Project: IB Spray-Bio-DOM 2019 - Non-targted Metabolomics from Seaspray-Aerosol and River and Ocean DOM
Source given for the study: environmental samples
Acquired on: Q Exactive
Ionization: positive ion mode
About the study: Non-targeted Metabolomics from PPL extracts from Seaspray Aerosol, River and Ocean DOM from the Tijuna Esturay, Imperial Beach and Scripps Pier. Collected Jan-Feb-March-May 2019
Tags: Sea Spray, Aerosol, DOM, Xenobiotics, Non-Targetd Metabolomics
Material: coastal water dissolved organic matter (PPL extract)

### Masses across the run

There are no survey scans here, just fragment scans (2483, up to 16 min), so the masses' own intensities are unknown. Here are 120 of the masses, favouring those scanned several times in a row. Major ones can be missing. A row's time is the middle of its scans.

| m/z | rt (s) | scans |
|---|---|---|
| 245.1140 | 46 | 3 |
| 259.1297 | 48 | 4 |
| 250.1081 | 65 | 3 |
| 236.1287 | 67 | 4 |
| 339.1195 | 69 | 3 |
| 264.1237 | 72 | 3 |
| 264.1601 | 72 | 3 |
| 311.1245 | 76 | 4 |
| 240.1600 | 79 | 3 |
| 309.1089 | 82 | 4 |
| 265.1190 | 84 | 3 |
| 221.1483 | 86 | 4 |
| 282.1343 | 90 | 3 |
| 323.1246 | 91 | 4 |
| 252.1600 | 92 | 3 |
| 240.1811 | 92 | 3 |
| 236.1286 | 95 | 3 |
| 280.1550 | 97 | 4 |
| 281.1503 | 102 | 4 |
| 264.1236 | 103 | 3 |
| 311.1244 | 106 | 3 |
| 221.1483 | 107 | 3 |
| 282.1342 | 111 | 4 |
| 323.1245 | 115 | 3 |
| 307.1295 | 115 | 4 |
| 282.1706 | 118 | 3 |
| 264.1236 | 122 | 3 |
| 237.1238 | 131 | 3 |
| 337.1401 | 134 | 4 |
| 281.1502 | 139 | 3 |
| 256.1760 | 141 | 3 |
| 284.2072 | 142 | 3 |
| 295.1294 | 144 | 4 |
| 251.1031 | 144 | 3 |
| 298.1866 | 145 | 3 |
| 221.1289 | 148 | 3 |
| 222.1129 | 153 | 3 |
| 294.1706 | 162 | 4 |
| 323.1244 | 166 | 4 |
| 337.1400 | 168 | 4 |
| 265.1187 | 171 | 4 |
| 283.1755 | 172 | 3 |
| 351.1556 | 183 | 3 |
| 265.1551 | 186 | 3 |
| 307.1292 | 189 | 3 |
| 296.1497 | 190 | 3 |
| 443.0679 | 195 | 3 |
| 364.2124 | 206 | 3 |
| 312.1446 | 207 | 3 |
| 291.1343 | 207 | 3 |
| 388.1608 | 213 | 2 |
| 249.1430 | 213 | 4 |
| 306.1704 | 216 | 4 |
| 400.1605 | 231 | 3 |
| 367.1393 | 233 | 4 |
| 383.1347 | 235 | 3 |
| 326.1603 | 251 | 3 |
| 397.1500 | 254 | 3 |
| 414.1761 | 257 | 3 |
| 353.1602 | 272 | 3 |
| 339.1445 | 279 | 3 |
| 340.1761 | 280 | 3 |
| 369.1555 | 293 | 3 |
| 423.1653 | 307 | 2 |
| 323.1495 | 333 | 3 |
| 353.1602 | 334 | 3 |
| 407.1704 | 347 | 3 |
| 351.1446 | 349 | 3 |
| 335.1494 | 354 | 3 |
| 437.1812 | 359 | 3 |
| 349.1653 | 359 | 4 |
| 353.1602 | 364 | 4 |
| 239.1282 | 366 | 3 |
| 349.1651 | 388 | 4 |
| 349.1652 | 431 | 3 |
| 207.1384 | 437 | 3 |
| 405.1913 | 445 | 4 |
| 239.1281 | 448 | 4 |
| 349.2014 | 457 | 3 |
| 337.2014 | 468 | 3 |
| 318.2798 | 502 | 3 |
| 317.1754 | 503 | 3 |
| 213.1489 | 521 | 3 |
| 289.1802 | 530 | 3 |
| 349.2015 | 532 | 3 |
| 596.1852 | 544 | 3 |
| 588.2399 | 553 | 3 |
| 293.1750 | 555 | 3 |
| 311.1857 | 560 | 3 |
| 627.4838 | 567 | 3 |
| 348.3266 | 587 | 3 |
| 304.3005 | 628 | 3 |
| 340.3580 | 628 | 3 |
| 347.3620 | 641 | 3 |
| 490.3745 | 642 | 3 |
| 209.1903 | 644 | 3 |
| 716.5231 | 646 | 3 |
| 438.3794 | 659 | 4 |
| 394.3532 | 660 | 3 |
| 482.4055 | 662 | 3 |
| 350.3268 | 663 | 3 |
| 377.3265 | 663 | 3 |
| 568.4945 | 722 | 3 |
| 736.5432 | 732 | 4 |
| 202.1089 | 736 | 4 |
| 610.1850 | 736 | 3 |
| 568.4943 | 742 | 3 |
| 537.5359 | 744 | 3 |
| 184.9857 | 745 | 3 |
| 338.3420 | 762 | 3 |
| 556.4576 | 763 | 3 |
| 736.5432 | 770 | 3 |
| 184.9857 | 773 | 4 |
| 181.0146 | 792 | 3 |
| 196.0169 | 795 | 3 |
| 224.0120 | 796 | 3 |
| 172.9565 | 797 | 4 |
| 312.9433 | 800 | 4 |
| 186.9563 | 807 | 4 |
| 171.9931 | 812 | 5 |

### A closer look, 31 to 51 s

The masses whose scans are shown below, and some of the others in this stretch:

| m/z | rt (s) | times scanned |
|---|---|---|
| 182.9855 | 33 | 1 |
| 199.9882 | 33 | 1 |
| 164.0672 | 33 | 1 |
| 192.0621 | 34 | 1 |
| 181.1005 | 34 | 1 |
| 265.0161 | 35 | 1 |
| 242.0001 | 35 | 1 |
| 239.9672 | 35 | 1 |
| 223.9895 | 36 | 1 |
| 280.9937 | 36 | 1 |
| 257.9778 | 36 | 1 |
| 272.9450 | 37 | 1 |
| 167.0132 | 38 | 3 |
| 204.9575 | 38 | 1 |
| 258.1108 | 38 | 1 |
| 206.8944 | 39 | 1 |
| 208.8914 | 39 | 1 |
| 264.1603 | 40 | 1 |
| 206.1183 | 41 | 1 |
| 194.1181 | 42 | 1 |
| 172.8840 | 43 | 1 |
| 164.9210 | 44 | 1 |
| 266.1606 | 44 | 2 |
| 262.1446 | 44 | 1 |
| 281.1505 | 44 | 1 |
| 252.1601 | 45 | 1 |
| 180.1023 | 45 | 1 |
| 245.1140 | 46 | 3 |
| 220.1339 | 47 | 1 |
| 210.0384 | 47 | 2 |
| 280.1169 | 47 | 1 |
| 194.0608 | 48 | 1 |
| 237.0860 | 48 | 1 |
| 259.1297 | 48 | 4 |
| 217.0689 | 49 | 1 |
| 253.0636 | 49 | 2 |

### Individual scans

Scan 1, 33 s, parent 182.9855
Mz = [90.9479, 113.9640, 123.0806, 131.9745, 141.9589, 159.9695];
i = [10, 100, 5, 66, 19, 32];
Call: Likely iron adduct ion: FeC5H7N2O2+. A better scan would help confirm this.

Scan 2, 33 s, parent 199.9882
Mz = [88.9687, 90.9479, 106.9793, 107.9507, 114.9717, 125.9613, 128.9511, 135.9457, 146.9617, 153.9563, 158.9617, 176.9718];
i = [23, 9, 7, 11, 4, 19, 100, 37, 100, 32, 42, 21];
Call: Reads as inorganic or metal-containing ion.

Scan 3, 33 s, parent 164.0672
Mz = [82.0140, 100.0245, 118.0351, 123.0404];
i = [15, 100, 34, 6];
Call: Likely magnesium adduct ion: MgC6H10N3O+.

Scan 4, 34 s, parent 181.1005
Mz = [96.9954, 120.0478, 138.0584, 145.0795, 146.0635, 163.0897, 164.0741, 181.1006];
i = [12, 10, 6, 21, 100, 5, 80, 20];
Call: Ion C6H17N2O2S+, likely [M+H]+ of C6H16N2O2S; structure open.
Annotated peaks: 120.0478 C4H10NOS+ loss of C2H7NO; 138.0584 C4H12NO2S+ loss of C2H5N; 145.0795 C6H13N2S+ loss of 2 H2O; 146.0635 C6H12NOS+ loss of H2O + NH3; 163.0897 C6H15N2OS+ loss of H2O; 164.0741 C6H14NO2S+ loss of NH3; 181.1006 C6H17N2O2S+ (precursor)

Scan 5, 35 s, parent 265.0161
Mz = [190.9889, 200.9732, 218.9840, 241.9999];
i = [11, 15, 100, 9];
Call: Reads as metal adduct ion.

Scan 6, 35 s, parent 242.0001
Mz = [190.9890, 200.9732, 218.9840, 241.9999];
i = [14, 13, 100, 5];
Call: Reads as inorganic or metal-containing ion.

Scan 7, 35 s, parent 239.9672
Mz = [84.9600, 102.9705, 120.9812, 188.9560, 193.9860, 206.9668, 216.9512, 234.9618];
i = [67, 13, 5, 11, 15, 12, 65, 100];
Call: Reads as inorganic or metal-containing ion.

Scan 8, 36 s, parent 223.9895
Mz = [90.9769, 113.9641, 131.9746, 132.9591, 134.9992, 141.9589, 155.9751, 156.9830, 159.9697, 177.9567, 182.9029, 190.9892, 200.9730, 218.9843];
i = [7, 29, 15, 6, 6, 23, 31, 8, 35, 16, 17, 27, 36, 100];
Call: Reads as inorganic or metal-containing ion.

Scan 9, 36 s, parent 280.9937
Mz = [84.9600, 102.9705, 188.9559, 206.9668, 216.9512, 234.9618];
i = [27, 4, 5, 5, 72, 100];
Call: Reads as inorganic or metal-containing ion.

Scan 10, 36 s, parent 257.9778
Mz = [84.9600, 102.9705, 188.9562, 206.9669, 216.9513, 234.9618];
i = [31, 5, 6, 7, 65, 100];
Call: Reads as inorganic or metal-containing ion.

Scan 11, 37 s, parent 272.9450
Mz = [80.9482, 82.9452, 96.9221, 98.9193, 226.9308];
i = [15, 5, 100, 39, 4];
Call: Reads as inorganic or metal-containing ion.

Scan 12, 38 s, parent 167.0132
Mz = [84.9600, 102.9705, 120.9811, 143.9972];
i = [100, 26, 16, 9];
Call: Reads as inorganic or metal-containing ion.

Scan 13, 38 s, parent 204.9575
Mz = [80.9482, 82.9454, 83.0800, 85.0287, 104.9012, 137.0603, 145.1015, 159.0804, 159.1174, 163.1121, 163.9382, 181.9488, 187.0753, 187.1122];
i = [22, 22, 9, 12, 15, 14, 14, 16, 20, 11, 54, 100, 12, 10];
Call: Reads as inorganic or metal-containing ion. A better scan would help confirm this.

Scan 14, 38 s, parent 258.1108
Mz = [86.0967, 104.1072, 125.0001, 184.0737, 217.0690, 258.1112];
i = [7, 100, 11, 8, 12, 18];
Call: By mass alone: 104.1072 C5H14NO+, 86.0967 C5H12N+. Possible markers: 104.1072 (choline). Formula candidates: C8H21NO6P+ 0.42. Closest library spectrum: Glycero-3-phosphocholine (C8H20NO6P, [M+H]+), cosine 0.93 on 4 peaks; too weak to name it.

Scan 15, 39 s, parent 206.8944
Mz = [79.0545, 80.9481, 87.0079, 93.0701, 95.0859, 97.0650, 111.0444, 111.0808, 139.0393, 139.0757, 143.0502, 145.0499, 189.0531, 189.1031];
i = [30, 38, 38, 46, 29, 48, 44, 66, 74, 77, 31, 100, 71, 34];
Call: Likely salt cluster ion: CHO2Cl2Na4+. A better scan would help confirm this.

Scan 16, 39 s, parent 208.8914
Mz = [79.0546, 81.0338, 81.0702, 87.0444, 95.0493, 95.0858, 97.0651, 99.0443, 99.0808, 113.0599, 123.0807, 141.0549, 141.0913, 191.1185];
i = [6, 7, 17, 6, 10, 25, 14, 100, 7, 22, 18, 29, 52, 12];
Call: No confident formula. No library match.

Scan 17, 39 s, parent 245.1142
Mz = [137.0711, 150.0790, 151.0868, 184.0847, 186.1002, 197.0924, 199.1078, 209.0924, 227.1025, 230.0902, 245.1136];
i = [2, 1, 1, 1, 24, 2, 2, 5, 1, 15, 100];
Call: [M+H]+ of C10H16N2O5, probably Palythine, COC1=C(NCC(=O)O)CC(O)(CO)CC1=N. Likely class: Carboxylic acids and derivatives.
Annotated peaks: 137.0711 C7H9N2O+ loss of C3H8O4; 151.0868 C8H11N2O+ loss of C2H6O4; 197.0924 C9H13N2O3+ loss of CH4O2; 199.1078 C9H15N2O3+ loss of CH2O2; 209.0924 C10H13N2O3+ loss of 2 H2O; 227.1025 C10H15N2O4+ loss of H2O; 230.0902 C9H14N2O5+•; 245.1136 C10H17N2O5+ (precursor)
Possible structures for C10H16N2O5 [M+H]+ (probability): Palythine, COC1=C(NCC(=O)O)CC(O)(CO)CC1=N 79%; something else 21%

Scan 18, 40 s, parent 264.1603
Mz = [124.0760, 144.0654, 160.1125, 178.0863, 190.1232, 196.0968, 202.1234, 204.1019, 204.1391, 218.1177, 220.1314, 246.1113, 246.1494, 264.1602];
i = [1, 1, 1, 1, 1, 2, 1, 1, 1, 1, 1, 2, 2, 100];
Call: Losses from the precursor: H2O to 246.1494, C2H6O to 218.1177, C2H4O2 to 204.1391, C5H8 to 196.0968. By mass alone: 160.1125 C11H14N+, 144.0654 C6H10NO3+, 124.0760 C7H10NO+. No confident formula. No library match.

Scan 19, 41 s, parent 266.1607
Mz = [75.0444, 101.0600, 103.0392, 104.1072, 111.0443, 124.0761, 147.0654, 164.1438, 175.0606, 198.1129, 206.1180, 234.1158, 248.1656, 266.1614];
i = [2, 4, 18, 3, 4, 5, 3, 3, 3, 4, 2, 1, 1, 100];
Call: Losses from the precursor: C6H10O5 to 104.1072. By mass alone: 147.0654 C6H11O4+, 104.1072 C5H14NO+, 103.0392 C4H7O3+, 101.0600 C5H9O2+, 75.0444 C3H7O2+. Possible markers: 104.1072 (choline). Formula candidates: C11H24NO6+ 0.27. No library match.

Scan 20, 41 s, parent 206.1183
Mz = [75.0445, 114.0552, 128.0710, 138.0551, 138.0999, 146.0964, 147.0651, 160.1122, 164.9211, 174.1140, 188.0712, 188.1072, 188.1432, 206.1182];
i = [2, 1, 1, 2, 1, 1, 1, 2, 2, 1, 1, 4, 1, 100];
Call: Best ion formula, uncertain: C12H16NO2+.
Annotated peaks: 75.0445 C3H7O2+ loss of C9H9N; 114.0552 C5H8NO2+ loss of C7H8; 128.0710 C6H10NO2+ loss of C6H6; 138.0551 C7H8NO2+ loss of C5H8; 146.0964 C10H12N+ loss of C2H4O2; 160.1122 C11H14N+ loss of CH2O2; 188.1072 C12H14NO+ loss of H2O; 206.1182 C12H16NO2+ (precursor)

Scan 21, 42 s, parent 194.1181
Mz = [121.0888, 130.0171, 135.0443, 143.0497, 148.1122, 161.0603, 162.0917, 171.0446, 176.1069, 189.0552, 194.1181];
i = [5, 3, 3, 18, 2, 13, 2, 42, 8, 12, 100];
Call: Composition C11H16NO2+; not identified further. A better scan would help confirm this.

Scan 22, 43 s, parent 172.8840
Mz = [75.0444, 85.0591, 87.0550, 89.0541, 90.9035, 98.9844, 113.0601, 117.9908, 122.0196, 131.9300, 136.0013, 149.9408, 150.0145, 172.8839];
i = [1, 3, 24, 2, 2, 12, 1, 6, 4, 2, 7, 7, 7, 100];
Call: No confident formula. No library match.

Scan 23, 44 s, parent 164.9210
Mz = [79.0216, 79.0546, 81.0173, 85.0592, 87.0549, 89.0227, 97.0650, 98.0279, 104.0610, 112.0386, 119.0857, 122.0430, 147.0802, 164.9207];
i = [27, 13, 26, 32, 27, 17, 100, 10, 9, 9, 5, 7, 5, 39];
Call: No confident formula. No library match.

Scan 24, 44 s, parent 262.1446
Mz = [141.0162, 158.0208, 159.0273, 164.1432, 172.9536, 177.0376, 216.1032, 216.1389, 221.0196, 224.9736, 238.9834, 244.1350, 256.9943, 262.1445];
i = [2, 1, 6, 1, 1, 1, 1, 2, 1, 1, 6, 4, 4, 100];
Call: Composition C15H20NO3+; not identified further. A better scan would help confirm this.

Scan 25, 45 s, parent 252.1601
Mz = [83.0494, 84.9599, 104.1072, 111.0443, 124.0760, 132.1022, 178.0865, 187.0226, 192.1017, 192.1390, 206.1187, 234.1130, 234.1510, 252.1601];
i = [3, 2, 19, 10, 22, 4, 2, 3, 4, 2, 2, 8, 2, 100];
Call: Ion C14H22NO3+; neutral C14H21NO3, RDBE 5; structure open.
Annotated peaks: 83.0494 C5H7O+ loss of C9H15NO2; 104.1072 C5H14NO+ loss of C9H8O2; 111.0443 C6H7O2+ loss of C8H15NO; 124.0760 C7H10NO+ loss of C7H12O2; 132.1022 C6H14NO2+ loss of C8H8O; 178.0865 C10H12NO2+ loss of C4H10O; 192.1017 C11H14NO2+ loss of C3H8O; 192.1390 C12H18NO+ loss of C2H4O2; 206.1187 C12H16NO2+ loss of C2H6O; 252.1601 C14H22NO3+ (precursor)

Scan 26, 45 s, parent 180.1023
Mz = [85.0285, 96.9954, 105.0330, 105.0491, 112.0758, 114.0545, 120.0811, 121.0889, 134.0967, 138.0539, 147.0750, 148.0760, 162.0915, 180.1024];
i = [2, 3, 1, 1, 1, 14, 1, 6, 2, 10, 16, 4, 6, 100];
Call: Ion C10H14NO2+, likely [M+H]+ of C10H13NO2; structure open.

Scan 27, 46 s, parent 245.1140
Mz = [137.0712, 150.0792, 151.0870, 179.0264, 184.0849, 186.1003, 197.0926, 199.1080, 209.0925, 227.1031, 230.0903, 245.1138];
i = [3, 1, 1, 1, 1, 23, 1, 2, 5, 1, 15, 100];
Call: [M+H]+ of C10H16N2O5, probably Palythine, COC1=C(NCC(=O)O)CC(O)(CO)CC1=N. Likely class: Carboxylic acids and derivatives.
Annotated peaks: 137.0712 C7H9N2O+ loss of C3H8O4; 151.0870 C8H11N2O+ loss of C2H6O4; 197.0926 C9H13N2O3+ loss of CH4O2; 199.1080 C9H15N2O3+ loss of CH2O2; 209.0925 C10H13N2O3+ loss of 2 H2O; 227.1031 C10H15N2O4+ loss of H2O; 230.0903 C9H14N2O5+•; 245.1138 C10H17N2O5+ (precursor)
Possible structures for C10H16N2O5 [M+H]+ (probability): Palythine, COC1=C(NCC(=O)O)CC(O)(CO)CC1=N 79%; something else 21%

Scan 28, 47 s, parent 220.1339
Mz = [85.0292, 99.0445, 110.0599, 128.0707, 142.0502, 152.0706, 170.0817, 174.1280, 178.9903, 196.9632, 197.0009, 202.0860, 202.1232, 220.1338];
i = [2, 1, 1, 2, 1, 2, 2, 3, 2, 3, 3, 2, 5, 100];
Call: Best ion formula, uncertain: C13H18NO2+.

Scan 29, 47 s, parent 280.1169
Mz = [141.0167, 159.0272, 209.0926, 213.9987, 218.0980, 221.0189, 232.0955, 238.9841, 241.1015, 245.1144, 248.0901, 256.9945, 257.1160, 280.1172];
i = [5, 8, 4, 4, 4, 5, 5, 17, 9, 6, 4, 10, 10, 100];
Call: Losses from the precursor: CH4O to 248.0901. No confident formula. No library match.

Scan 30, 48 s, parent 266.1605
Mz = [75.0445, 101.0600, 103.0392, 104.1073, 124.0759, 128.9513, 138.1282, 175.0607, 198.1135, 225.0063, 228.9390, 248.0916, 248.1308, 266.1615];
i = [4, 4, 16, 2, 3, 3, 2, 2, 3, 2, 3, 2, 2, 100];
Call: Losses from the precursor: C6H10O5 to 104.1073. By mass alone: 104.1073 C5H14NO+, 103.0392 C4H7O3+, 101.0600 C5H9O2+, 75.0445 C3H7O2+. Possible markers: 104.1073 (choline). Formula candidates: C11H24NO6+ 0.23. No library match.

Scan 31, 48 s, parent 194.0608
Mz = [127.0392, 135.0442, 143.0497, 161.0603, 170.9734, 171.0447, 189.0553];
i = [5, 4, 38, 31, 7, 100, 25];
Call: Likely calcium adduct ion: CaC7H12N3O+.

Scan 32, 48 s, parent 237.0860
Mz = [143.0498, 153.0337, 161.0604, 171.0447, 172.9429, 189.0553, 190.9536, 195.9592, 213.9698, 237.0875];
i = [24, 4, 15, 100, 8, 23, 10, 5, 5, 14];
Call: Likely calcium adduct ion: CaC11H19NS+.

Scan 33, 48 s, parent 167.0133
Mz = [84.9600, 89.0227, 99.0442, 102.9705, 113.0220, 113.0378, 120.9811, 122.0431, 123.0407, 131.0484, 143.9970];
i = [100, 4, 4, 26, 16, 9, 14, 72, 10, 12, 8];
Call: Likely calcium adduct ion: CaC5H7N2O2+. A better scan would help confirm this.

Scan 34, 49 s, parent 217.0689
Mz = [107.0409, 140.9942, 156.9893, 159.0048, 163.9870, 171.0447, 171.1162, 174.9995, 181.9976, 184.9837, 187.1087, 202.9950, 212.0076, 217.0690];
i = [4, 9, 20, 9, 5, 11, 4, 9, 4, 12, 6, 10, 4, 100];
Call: Best ion formula, uncertain: C7H14NaO6+. A better scan would help confirm this.

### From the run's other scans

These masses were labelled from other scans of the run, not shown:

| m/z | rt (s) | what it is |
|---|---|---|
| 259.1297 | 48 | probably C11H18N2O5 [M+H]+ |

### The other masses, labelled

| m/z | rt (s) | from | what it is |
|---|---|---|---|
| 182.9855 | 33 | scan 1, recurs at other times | probably an iron adduct ion (perhaps background, or a peak's tail) |
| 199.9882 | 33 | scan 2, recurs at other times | probably an inorganic or metal-containing ion (perhaps background, or a peak's tail) |
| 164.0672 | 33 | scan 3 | probably a magnesium adduct ion |
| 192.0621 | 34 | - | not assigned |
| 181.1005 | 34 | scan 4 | probably C6H16N2O2S [M+H]+ |
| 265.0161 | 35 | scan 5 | probably a metal adduct ion |
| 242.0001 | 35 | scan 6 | probably an inorganic or metal-containing ion |
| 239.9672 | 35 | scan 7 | probably an inorganic or metal-containing ion |
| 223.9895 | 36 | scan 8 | probably an inorganic or metal-containing ion |
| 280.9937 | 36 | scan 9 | probably an inorganic or metal-containing ion |
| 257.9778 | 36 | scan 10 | probably an inorganic or metal-containing ion |
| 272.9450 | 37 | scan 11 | probably an inorganic or metal-containing ion |
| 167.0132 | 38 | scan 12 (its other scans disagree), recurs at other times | probably an inorganic or metal-containing ion (perhaps background, or a peak's tail) |
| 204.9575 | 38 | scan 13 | probably an inorganic or metal-containing ion |
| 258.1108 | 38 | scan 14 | not assigned |
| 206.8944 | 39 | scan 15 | probably a salt cluster ion |
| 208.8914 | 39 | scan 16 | not assigned |
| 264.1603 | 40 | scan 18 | not assigned |
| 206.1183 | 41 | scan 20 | tentatively C12H16NO2+ |
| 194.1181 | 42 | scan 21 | probably C11H16NO2+ |
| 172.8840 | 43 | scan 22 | not assigned |
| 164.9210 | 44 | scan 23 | not assigned |
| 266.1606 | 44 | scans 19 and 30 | not assigned |
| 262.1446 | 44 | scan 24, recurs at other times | probably C15H20NO3+ (perhaps background, or a peak's tail) |
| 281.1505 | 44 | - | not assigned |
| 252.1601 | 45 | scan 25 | C14H22NO3+ |
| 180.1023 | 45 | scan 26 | probably C10H13NO2 [M+H]+ |
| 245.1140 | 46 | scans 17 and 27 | likely Palythine, C10H16N2O5 [M+H]+ |
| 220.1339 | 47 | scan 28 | tentatively C13H18NO2+ |
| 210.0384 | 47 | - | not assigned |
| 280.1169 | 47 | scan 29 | not assigned |
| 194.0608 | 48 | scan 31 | probably a calcium adduct ion |
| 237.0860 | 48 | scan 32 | probably a calcium adduct ion |
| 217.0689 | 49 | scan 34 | tentatively C7H14NaO6+ |
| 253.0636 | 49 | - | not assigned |